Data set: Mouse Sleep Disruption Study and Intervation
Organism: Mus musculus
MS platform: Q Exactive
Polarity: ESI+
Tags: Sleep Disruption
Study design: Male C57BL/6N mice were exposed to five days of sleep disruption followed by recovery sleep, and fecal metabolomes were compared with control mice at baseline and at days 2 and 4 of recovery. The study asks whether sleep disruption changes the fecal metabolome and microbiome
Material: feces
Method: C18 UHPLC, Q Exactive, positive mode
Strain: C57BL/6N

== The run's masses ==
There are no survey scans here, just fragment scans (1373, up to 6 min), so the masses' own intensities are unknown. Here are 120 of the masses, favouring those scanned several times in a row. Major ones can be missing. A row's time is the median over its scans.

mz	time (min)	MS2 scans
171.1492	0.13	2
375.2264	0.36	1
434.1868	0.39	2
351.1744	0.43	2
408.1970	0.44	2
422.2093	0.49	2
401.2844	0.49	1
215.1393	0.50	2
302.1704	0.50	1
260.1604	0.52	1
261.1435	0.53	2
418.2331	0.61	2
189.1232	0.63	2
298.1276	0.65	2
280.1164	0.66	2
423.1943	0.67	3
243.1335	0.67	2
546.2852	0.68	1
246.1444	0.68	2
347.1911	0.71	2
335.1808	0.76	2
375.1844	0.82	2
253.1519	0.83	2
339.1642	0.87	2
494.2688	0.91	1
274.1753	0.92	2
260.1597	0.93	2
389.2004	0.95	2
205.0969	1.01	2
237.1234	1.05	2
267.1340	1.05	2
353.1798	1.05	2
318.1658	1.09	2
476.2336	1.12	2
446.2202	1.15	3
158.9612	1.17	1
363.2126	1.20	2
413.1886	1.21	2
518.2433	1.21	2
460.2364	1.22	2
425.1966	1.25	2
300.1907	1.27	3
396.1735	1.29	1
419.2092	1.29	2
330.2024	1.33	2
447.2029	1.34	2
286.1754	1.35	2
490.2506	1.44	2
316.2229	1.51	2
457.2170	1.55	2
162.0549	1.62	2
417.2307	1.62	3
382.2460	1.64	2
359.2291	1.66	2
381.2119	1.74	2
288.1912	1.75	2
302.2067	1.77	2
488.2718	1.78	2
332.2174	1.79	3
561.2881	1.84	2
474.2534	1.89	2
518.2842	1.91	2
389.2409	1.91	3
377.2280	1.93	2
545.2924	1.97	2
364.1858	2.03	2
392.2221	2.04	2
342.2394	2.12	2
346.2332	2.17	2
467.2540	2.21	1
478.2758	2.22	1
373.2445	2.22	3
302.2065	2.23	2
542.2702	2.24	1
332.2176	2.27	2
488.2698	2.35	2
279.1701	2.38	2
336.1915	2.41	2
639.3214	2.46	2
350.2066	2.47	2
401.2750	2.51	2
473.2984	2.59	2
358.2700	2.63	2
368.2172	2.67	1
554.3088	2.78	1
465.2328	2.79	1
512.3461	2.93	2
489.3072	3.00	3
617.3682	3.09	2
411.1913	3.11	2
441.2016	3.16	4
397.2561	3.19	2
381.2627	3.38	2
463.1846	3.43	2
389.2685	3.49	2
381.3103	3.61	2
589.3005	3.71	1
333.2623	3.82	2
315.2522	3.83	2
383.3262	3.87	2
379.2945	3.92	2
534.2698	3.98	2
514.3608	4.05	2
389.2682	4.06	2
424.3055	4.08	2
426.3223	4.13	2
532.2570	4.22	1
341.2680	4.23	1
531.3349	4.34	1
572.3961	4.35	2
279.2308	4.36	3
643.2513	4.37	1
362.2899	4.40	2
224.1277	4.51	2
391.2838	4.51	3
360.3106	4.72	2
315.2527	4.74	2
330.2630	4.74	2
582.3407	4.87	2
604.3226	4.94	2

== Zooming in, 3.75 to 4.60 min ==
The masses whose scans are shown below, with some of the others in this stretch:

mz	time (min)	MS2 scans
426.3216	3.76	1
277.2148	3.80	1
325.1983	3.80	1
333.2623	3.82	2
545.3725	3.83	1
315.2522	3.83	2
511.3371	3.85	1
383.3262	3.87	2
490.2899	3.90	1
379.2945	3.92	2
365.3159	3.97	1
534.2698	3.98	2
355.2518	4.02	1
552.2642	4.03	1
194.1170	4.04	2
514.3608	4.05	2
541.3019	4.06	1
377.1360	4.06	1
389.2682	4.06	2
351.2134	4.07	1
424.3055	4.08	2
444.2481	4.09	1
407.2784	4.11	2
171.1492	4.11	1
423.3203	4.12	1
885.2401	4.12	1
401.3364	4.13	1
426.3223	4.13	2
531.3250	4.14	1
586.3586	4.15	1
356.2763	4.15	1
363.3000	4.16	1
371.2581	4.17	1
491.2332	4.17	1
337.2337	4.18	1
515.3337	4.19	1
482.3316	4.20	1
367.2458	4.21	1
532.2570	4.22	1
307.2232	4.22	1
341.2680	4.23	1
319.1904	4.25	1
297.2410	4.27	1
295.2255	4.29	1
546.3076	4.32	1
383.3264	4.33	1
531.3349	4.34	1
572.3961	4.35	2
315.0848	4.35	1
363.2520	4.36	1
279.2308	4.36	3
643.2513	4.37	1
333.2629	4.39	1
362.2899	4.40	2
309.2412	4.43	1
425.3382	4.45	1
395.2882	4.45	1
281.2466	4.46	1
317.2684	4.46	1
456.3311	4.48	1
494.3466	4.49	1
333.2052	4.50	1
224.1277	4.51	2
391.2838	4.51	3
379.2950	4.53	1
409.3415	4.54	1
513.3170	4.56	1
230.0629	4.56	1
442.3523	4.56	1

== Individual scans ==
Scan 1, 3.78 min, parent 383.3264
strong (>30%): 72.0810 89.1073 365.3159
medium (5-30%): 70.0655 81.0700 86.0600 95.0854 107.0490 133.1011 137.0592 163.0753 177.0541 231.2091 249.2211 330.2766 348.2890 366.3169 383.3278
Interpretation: A weak lead: FA 18:2;O2 amide of putrescine, C22H42N2O3, [M+H]+. Confidence 0.65.
Assigned peaks: 70.0655 C4H8N+; 72.0810 C4H10N+; 81.0700 C6H9+; 86.0600 C4H8NO+; 89.1073 C4H13N2+; 95.0854 C7H11+; 107.0490 C7H7O+; 133.1011 C10H13+; 137.0592 C8H9O2+; 163.0753 C10H11O2+; 249.2211 C17H29O+; 348.2890 C22H38NO2+; 365.3159 C22H41N2O2+; 383.3278 C22H43N2O3+ precursor

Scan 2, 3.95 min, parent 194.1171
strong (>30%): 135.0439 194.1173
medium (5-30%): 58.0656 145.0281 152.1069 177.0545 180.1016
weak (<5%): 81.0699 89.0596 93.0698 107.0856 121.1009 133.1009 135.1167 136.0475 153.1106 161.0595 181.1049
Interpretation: Ion C11H16NO2+, likely [M+H]+ of C11H15NO2; structure open. Confidence 0.79.
Assigned peaks: 58.0656 C3H8N+; 81.0699 C6H9+; 93.0698 C7H9+; 121.1009 C9H13+; 135.0439 C8H7O2+; 135.1167 C10H15+; 152.1069 C9H14NO+; 180.1016 C10H14NO2+; 194.1173 C11H16NO2+ precursor

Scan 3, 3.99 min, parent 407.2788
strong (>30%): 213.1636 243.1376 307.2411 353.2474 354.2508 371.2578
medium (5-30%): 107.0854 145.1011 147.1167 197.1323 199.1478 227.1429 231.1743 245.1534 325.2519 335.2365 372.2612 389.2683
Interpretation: C24H38O5, seen as [M+H]+. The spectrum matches 3-alpha-7-beta-12-keto, CC(CCC(=O)O)C1CCC2C3C(O)CC4CC(O)CCC4(C)C3CC(=O)C12C (MSI level 2). Isomers are not excluded. Class: Steroids and steroid derivatives.
Assigned peaks: 107.0854 C8H11+; 145.1011 C11H13+; 147.1167 C11H15+; 197.1323 C15H17+; 199.1478 C15H19+; 213.1636 C16H21+; 231.1743 C16H23O+; 245.1534 C16H21O2+; 307.2411 C23H31+; 325.2519 C23H33O+; 335.2365 C24H31O+; 353.2474 C24H33O2+; 371.2578 C24H35O3+; 389.2683 C24H37O4+

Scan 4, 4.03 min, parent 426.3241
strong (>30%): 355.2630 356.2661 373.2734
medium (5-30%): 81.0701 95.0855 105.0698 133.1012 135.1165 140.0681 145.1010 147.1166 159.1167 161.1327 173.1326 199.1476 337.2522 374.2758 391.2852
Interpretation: By mass alone: 173.1326 C13H17+, 161.1327 C12H17+, 159.1167 C12H15+, 147.1166 C11H15+, 145.1010 C11H13+, 135.1165 C10H15+, 133.1012 C10H13+, 105.0698 C8H9+, 95.0855 C7H11+, 81.0701 C6H9+.

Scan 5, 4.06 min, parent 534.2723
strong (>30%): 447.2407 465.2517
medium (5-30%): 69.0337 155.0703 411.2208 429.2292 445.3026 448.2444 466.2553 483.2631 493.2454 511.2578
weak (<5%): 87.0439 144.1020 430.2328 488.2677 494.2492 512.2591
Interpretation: Ranked ion formulas (unconfirmed): C25H44NO9S+, score 0.31. By mass alone: 69.0337 C4H5O+.

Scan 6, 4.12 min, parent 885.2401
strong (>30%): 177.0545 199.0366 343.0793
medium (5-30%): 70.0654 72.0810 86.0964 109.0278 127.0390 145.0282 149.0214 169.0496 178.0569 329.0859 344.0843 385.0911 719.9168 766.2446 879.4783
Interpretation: By mass alone: 127.0390 C6H7O3+, 86.0964 C5H12N+, 72.0810 C4H10N+, 70.0654 C4H8N+.

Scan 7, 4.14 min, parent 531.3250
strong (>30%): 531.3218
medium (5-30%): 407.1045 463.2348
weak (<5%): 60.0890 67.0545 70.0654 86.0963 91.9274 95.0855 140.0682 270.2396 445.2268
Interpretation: By mass alone: 95.0855 C7H11+, 86.0963 C5H12N+, 70.0654 C4H8N+, 67.0545 C5H7+.

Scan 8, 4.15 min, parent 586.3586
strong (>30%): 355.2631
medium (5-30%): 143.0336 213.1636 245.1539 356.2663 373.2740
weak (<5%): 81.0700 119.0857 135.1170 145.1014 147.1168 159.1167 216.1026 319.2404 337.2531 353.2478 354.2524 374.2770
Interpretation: Ion C30H52NO10+, likely [M+NH4]+ of C30H48O10; structure open. Much of the strong signal is not assigned to this ion.

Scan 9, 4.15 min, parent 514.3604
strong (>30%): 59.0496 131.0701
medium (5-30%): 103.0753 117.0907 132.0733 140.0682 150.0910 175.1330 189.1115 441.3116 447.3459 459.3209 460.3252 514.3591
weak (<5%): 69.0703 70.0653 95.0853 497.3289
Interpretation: Best ion formula, uncertain: C24H52NO10+. Confidence 0.57.
Assigned peaks: 59.0496 C3H7O+; 69.0703 C5H9+; 103.0753 C5H11O2+; 117.0907 C6H13O2+; 131.0701 C6H11O3+; 150.0910 C9H12NO+; 175.1330 C9H19O3+; 189.1115 C9H17O4+; 497.3289 C24H49O10+; 514.3591 C24H52NO10+ precursor

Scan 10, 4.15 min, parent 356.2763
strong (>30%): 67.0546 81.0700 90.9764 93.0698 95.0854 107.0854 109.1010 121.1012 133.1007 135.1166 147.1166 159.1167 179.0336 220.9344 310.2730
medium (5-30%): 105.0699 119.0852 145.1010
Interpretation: By mass alone: 147.1166 C11H15+, 145.1010 C11H13+, 135.1166 C10H15+, 133.1007 C10H13+, 121.1012 C9H13+, 119.0852 C9H11+, 109.1010 C8H13+, 107.0854 C8H11+, 105.0699 C8H9+, 95.0854 C7H11+, 93.0698 C7H9+, 81.0700 C6H9+, 67.0546 C5H7+.

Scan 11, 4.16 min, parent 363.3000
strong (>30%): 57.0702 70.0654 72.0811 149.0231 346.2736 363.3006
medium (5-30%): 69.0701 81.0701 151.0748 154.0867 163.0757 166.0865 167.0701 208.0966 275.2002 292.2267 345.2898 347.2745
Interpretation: Best ion formula, uncertain: C22H39N2O2+. This scan alone may not settle the call. Confidence 0.73.
Assigned peaks: 57.0702 C4H9+; 69.0701 C5H9+; 70.0654 C4H8N+; 72.0811 C4H10N+; 81.0701 C6H9+; 151.0748 C9H11O2+; 154.0867 C8H12NO2+; 163.0757 C10H11O2+; 166.0865 C9H12NO2+; 275.2002 C18H27O2+; 292.2267 C18H30NO2+; 345.2898 C22H37N2O+; 346.2736 C22H36NO2+; 363.3006 C22H39N2O2+ precursor

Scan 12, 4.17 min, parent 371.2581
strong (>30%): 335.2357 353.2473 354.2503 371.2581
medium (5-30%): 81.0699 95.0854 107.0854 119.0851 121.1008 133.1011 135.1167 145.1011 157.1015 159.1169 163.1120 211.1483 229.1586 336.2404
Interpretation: Comes out with scan 3, and the two masses fit one molecule, C24H38O5, as [M+H]+ there and [M+H-2H2O]+ here. That would make the ion C24H35O3+.
Chance of each structure for C24H38O5 [M+H-2H2O]+: CC(CCC(=O)O)C1CCC2C3C(=CC(O)C12C)C1(C)CCC(O)CC1CC3O, p=0.12; CC(CCC(=O)O)C1CCC2C3C(=O)C(O)C4CC(O)CCC4(C)C3CCC12C, p=0.10; CC(CCC(=O)O)C1CCC2C3C(O)C=C4CC(O)CCC4(C)C3C(O)CC12C, p=0.03; none of these, p=0.75
Assigned peaks: 81.0699 C6H9+; 95.0854 C7H11+; 107.0854 C8H11+; 119.0851 C9H11+; 121.1008 C9H13+; 133.1011 C10H13+; 135.1167 C10H15+; 145.1011 C11H13+; 157.1015 C12H13+; 159.1169 C12H15+; 163.1120 C11H15O+; 211.1483 C16H19+; 229.1586 C16H21O+; 335.2357 C24H31O+; 353.2473 C24H33O2+; 371.2581 C24H35O3+ precursor

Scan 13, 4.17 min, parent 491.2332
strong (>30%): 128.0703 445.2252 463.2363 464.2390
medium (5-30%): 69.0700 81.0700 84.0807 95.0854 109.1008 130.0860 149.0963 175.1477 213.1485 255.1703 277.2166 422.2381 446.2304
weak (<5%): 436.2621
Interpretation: By mass alone: 149.0963 C10H13O+, 109.1008 C8H13+, 95.0854 C7H11+, 84.0807 C5H10N+, 81.0700 C6H9+, 69.0700 C5H9+.

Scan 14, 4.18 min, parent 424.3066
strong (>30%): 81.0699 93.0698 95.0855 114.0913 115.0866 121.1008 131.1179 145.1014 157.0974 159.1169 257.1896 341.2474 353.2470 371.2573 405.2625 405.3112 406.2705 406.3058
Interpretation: Appears at about the same time as scan 3, and the two masses fit one molecule, C24H38O5, as [M+H]+ there and [M+NH4]+ here. That would make the ion C24H42NO5+.
Assigned peaks: 81.0699 C6H9+; 93.0698 C7H9+; 95.0855 C7H11+; 121.1008 C9H13+; 145.1014 C11H13+; 159.1169 C12H15+; 341.2474 C23H33O2+; 353.2470 C24H33O2+; 371.2573 C24H35O3+; 406.2705 C24H38O5+•

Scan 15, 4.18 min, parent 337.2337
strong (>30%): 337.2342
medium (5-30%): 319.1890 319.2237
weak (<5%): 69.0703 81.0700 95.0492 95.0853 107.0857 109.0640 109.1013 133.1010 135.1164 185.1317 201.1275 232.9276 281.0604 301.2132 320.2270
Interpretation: Ion C18H34NaO4+, likely [M+Na]+ of C18H34O4; structure open. This scan alone may not settle the call. Confidence 0.90.
Assigned peaks: 69.0703 C5H9+; 81.0700 C6H9+; 95.0492 C6H7O+; 95.0853 C7H11+; 107.0857 C8H11+; 109.0640 C7H9O+; 109.1013 C8H13+; 133.1010 C10H13+; 135.1164 C10H15+; 185.1317 C14H17+; 319.2237 C18H32NaO3+; 337.2342 C18H34NaO4+ precursor

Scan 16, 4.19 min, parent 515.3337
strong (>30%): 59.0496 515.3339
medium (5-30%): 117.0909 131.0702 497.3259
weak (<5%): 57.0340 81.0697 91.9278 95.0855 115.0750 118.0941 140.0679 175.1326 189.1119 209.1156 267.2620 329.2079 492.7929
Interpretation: Ion C29H48NaO6+, likely [M+Na]+ of C29H48O6; structure open. Confidence 0.81.
Assigned peaks: 57.0340 C3H5O+; 59.0496 C3H7O+; 81.0697 C6H9+; 95.0855 C7H11+; 115.0750 C6H11O2+; 117.0909 C6H13O2+; 131.0702 C6H11O3+; 175.1326 C9H19O3+; 189.1119 C9H17O4+; 209.1156 C10H18NaO3+; 329.2079 C19H30NaO3+; 497.3259 C29H46NaO5+; 515.3339 C29H48NaO6+ precursor

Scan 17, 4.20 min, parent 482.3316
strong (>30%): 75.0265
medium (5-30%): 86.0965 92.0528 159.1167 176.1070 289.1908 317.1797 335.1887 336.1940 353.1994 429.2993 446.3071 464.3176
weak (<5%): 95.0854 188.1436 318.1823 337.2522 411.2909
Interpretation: Tentatively CSCCNC(=O)CCC(C)C1CCC2C3C(O)C(O)C4CC(O)CCC4(C)C3CCC12C (C27H47NO4S, [M+H]+). Confidence 0.65. Likely class: Steroids and steroid derivatives.
Chance of each structure for C27H47NO4S [M+H]+: CSCCNC(=O)CCC(C)C1CCC2C3C(O)C(O)C4CC(O)CCC4(C)C3CCC12C, p=0.65; CSCCNC(=O)CCC(C)C1CCC2C3C(O)CC4CC(O)CCC4(C)C3CC(O)C12C, p=0.06; none of these, p=0.29
Assigned peaks: 75.0265 C3H7S+; 86.0965 C5H12N+; 92.0528 C3H10NS+; 159.1167 C12H15+; 176.1070 C11H14NO+; 188.1436 C13H18N+; 317.1797 C16H29O4S+; 337.2522 C24H33O+; 411.2909 C24H43O3S+; 446.3071 C27H44NO2S+; 464.3176 C27H46NO3S+

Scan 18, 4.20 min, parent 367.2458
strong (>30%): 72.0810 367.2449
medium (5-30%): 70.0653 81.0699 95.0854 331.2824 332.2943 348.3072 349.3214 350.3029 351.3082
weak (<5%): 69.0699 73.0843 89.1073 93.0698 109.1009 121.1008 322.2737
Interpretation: By mass alone: 121.1008 C9H13+, 109.1009 C8H13+, 95.0854 C7H11+, 93.0698 C7H9+, 89.1073 C4H13N2+, 81.0699 C6H9+, 72.0810 C4H10N+, 70.0653 C4H8N+, 69.0699 C5H9+.

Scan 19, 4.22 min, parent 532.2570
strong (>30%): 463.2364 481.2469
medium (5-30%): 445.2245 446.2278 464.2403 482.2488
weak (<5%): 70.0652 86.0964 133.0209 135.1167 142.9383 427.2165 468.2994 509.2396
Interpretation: Ranked ion formulas (unconfirmed): C25H42NO9S+, score 0.21.

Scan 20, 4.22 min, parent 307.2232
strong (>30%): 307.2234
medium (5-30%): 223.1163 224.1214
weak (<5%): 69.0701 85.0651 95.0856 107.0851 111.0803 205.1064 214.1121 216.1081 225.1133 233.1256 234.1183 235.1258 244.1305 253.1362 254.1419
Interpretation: By mass alone: 107.0851 C8H11+, 95.0856 C7H11+, 85.0651 C5H9O+, 69.0701 C5H9+.

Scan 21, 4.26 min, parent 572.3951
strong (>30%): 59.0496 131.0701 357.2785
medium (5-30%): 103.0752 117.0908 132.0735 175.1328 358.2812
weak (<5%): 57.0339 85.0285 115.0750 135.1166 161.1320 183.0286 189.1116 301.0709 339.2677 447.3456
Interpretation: Ranked ion formulas (unconfirmed): C34H54NO6+, score 0.50. Assuming C34H54NO6+: assigned product ions: 447.3456 C28H47O4+, 357.2785 C24H37O2+, 189.1116 C9H17O4+, 175.1328 C9H19O3+, 131.0701 C6H11O3+, 117.0908 C6H13O2+, 103.0752 C5H11O2+, 59.0496 C3H7O+.

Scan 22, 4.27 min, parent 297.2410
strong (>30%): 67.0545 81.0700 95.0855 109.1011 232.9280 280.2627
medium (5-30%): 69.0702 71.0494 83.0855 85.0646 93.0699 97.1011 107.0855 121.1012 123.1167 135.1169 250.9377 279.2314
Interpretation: A weak lead: FA 18:1;O2, C18H34O4, [M+H-H2O]+. Confidence 0.54.
Assigned peaks: 67.0545 C5H7+; 69.0702 C5H9+; 71.0494 C4H7O+; 81.0700 C6H9+; 83.0855 C6H11+; 85.0646 C5H9O+; 93.0699 C7H9+; 95.0855 C7H11+; 97.1011 C7H13+; 107.0855 C8H11+; 109.1011 C8H13+; 121.1012 C9H13+; 123.1167 C9H15+; 135.1169 C10H15+; 279.2314 C18H31O2+

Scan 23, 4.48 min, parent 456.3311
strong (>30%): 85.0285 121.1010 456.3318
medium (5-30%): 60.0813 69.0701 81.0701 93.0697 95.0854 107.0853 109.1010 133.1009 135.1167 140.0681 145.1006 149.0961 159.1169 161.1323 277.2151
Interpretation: acylcarnitine; CAR 18:2;O2; C25H45NO6; [M+H]+. Only the carbons, unsaturation and extra oxygens of the chain are known.
Assigned peaks: 60.0813 C3H10N+; 69.0701 C5H9+; 81.0701 C6H9+; 85.0285 C4H5O2+; 93.0697 C7H9+; 95.0854 C7H11+; 107.0853 C8H11+; 109.1010 C8H13+; 121.1010 C9H13+; 133.1009 C10H13+; 135.1167 C10H15+; 145.1006 C11H13+; 149.0961 C10H13O+; 159.1169 C12H15+; 161.1323 C12H17+; 277.2151 C18H29O2+; 456.3318 C25H46NO6+ precursor

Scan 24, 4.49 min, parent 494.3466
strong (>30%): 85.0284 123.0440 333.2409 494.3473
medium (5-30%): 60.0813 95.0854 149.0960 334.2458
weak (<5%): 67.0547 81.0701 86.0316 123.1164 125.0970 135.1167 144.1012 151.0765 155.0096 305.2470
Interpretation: Level 3: CAR 21:4;O2 | C28H47NO6 | [M+H]+. The places of the oxygens and of any double bond are not determined.
Assigned peaks: 60.0813 C3H10N+; 81.0701 C6H9+; 85.0284 C4H5O2+; 95.0854 C7H11+; 123.0440 C7H7O2+; 149.0960 C10H13O+; 333.2409 C21H33O3+; 494.3473 C28H48NO6+ precursor

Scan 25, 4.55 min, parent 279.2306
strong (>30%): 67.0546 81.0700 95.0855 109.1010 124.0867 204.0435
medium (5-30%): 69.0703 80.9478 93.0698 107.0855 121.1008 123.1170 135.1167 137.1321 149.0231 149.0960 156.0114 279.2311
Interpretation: The ion is C18H31O2+. Confidence 1.00.
Assigned peaks: 67.0546 C5H7+; 69.0703 C5H9+; 81.0700 C6H9+; 93.0698 C7H9+; 95.0855 C7H11+; 107.0855 C8H11+; 109.1010 C8H13+; 121.1008 C9H13+; 123.1170 C9H15+; 135.1167 C10H15+; 137.1321 C10H17+; 149.0960 C10H13O+; 279.2311 C18H31O2+ precursor

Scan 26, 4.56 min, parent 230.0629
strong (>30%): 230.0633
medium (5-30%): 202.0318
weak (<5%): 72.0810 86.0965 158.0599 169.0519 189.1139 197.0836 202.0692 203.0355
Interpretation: Ion C13H12NOS+, likely [M+H]+ of C13H11NOS; structure open. Confidence 0.91.
Chance of each structure for C13H11NOS [M+H]+: CCN1C(=O)c2cccc3c(S)ccc1c23 (in silico), p=0.13; none of these, p=0.87
Assigned peaks: 158.0599 C10H8NO+; 202.0318 C11H8NOS+; 202.0692 C12H12NS+; 230.0633 C13H12NOS+ precursor

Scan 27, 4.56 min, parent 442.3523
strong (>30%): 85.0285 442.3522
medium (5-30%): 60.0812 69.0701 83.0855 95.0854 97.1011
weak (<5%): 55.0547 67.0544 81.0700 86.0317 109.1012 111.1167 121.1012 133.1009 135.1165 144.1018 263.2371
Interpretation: Lipid: CAR 18:1;O (C25H47NO5, [M+H]+). Only the carbons, unsaturation and extra oxygens of the chain are known.
Assigned peaks: 60.0812 C3H10N+; 69.0701 C5H9+; 81.0700 C6H9+; 83.0855 C6H11+; 85.0285 C4H5O2+; 95.0854 C7H11+; 97.1011 C7H13+; 144.1018 C7H14NO2+; 442.3522 C25H48NO5+ precursor

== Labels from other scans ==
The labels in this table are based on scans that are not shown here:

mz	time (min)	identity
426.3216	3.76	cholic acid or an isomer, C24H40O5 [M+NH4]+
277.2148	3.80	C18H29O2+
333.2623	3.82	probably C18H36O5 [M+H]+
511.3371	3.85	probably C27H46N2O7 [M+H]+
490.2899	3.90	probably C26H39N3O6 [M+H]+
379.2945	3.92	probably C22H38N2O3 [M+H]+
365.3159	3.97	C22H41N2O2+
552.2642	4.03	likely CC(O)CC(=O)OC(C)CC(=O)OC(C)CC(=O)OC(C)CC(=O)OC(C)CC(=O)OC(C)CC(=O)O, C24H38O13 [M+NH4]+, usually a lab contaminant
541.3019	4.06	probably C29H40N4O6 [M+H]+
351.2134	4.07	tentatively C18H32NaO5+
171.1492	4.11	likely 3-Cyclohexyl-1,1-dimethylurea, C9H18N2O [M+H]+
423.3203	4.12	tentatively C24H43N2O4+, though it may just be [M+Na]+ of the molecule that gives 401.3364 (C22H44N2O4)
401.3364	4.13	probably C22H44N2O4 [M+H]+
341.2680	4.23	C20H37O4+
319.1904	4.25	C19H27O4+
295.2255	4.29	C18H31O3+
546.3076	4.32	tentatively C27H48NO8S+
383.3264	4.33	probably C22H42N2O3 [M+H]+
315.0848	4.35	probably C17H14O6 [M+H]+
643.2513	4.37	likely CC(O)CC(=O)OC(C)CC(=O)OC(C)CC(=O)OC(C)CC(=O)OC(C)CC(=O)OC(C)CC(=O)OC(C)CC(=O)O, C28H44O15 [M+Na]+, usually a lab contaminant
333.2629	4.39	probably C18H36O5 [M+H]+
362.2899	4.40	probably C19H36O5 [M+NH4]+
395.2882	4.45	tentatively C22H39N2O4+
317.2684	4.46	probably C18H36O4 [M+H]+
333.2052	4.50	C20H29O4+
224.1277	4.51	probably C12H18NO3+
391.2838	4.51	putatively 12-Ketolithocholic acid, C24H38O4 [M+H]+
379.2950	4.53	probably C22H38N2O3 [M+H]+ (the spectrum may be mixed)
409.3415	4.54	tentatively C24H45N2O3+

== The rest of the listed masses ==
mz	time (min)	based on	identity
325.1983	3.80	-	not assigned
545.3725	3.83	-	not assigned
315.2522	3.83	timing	probably [M+H-H2O]+ of the molecule that gives 333.2623 (C18H36O5)
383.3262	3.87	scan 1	tentatively FA 18:2;O2 amide of putrescine, C22H42N2O3 [M+H]+
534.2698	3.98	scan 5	not assigned
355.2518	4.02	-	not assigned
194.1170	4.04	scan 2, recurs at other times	probably C11H15NO2 [M+H]+ (perhaps background, or a peak's tail)
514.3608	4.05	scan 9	tentatively C24H52NO10+
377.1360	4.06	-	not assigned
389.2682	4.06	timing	probably [M+H-H2O]+ of the molecule that gives 407.2784 (putatively 3-alpha-7-beta-12-keto)
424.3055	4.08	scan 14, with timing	probably [M+NH4]+ of the molecule that gives 407.2784 (putatively 3-alpha-7-beta-12-keto)
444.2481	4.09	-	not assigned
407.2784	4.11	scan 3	putatively 3-alpha-7-beta-12-keto, C24H38O5 [M+H]+
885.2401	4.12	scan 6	not assigned
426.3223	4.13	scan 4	not assigned
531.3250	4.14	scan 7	not assigned
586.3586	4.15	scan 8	probably C30H48O10 [M+NH4]+ (the spectrum may be mixed)
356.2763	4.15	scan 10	not assigned
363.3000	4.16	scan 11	tentatively C22H39N2O2+
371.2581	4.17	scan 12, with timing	probably [M+H-2H2O]+ of the molecule that gives 407.2784 (putatively 3-alpha-7-beta-12-keto)
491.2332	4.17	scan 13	not assigned
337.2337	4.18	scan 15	probably C18H34O4 [M+Na]+
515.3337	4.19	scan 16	probably C29H48O6 [M+Na]+
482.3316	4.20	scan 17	tentatively CSCCNC(=O)CCC(C)C1CCC2C3C(O)C(O)C4CC(O)CCC4(C)C3CCC12C, C27H47NO4S [M+H]+
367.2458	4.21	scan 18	not assigned
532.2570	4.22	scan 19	not assigned
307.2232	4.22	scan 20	not assigned
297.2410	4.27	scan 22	tentatively FA 18:1;O2, C18H34O4 [M+H-H2O]+
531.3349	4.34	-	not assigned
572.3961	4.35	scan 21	not assigned
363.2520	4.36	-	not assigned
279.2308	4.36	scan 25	C18H31O2+
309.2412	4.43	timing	probably [M+H-2H2O]+ of the molecule that gives 362.2899 (C19H36O5)
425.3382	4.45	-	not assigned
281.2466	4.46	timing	probably [M+H-2H2O]+ of the molecule that gives 317.2684 (C18H36O4)
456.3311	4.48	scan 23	CAR 18:2;O2, C25H45NO6 [M+H]+
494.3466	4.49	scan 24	CAR 21:4;O2, C28H47NO6 [M+H]+
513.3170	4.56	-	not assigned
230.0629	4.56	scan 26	probably C13H11NOS [M+H]+
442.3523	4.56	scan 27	CAR 18:1;O, C25H47NO5 [M+H]+

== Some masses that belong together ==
- At 3.82 min, 2 masses probably come from one molecule, C18H36O5: 333.2623 [M+H]+ and 315.2522 [M+H-H2O]+.
- At 4.11 min, 4 masses probably come from one molecule, putatively 3-alpha-7-beta-12-keto (C24H38O5): 407.2784 [M+H]+, 424.3055 [M+NH4]+, 389.2682 [M+H-H2O]+ and 371.2581 [M+H-2H2O]+.
- At 4.40 min, 2 masses probably come from one molecule, C19H36O5: 362.2899 [M+NH4]+ and 309.2412 [M+H-2H2O]+.
- At 4.46 min, 2 masses probably come from one molecule, C18H36O4: 317.2684 [M+H]+ and 281.2466 [M+H-2H2O]+.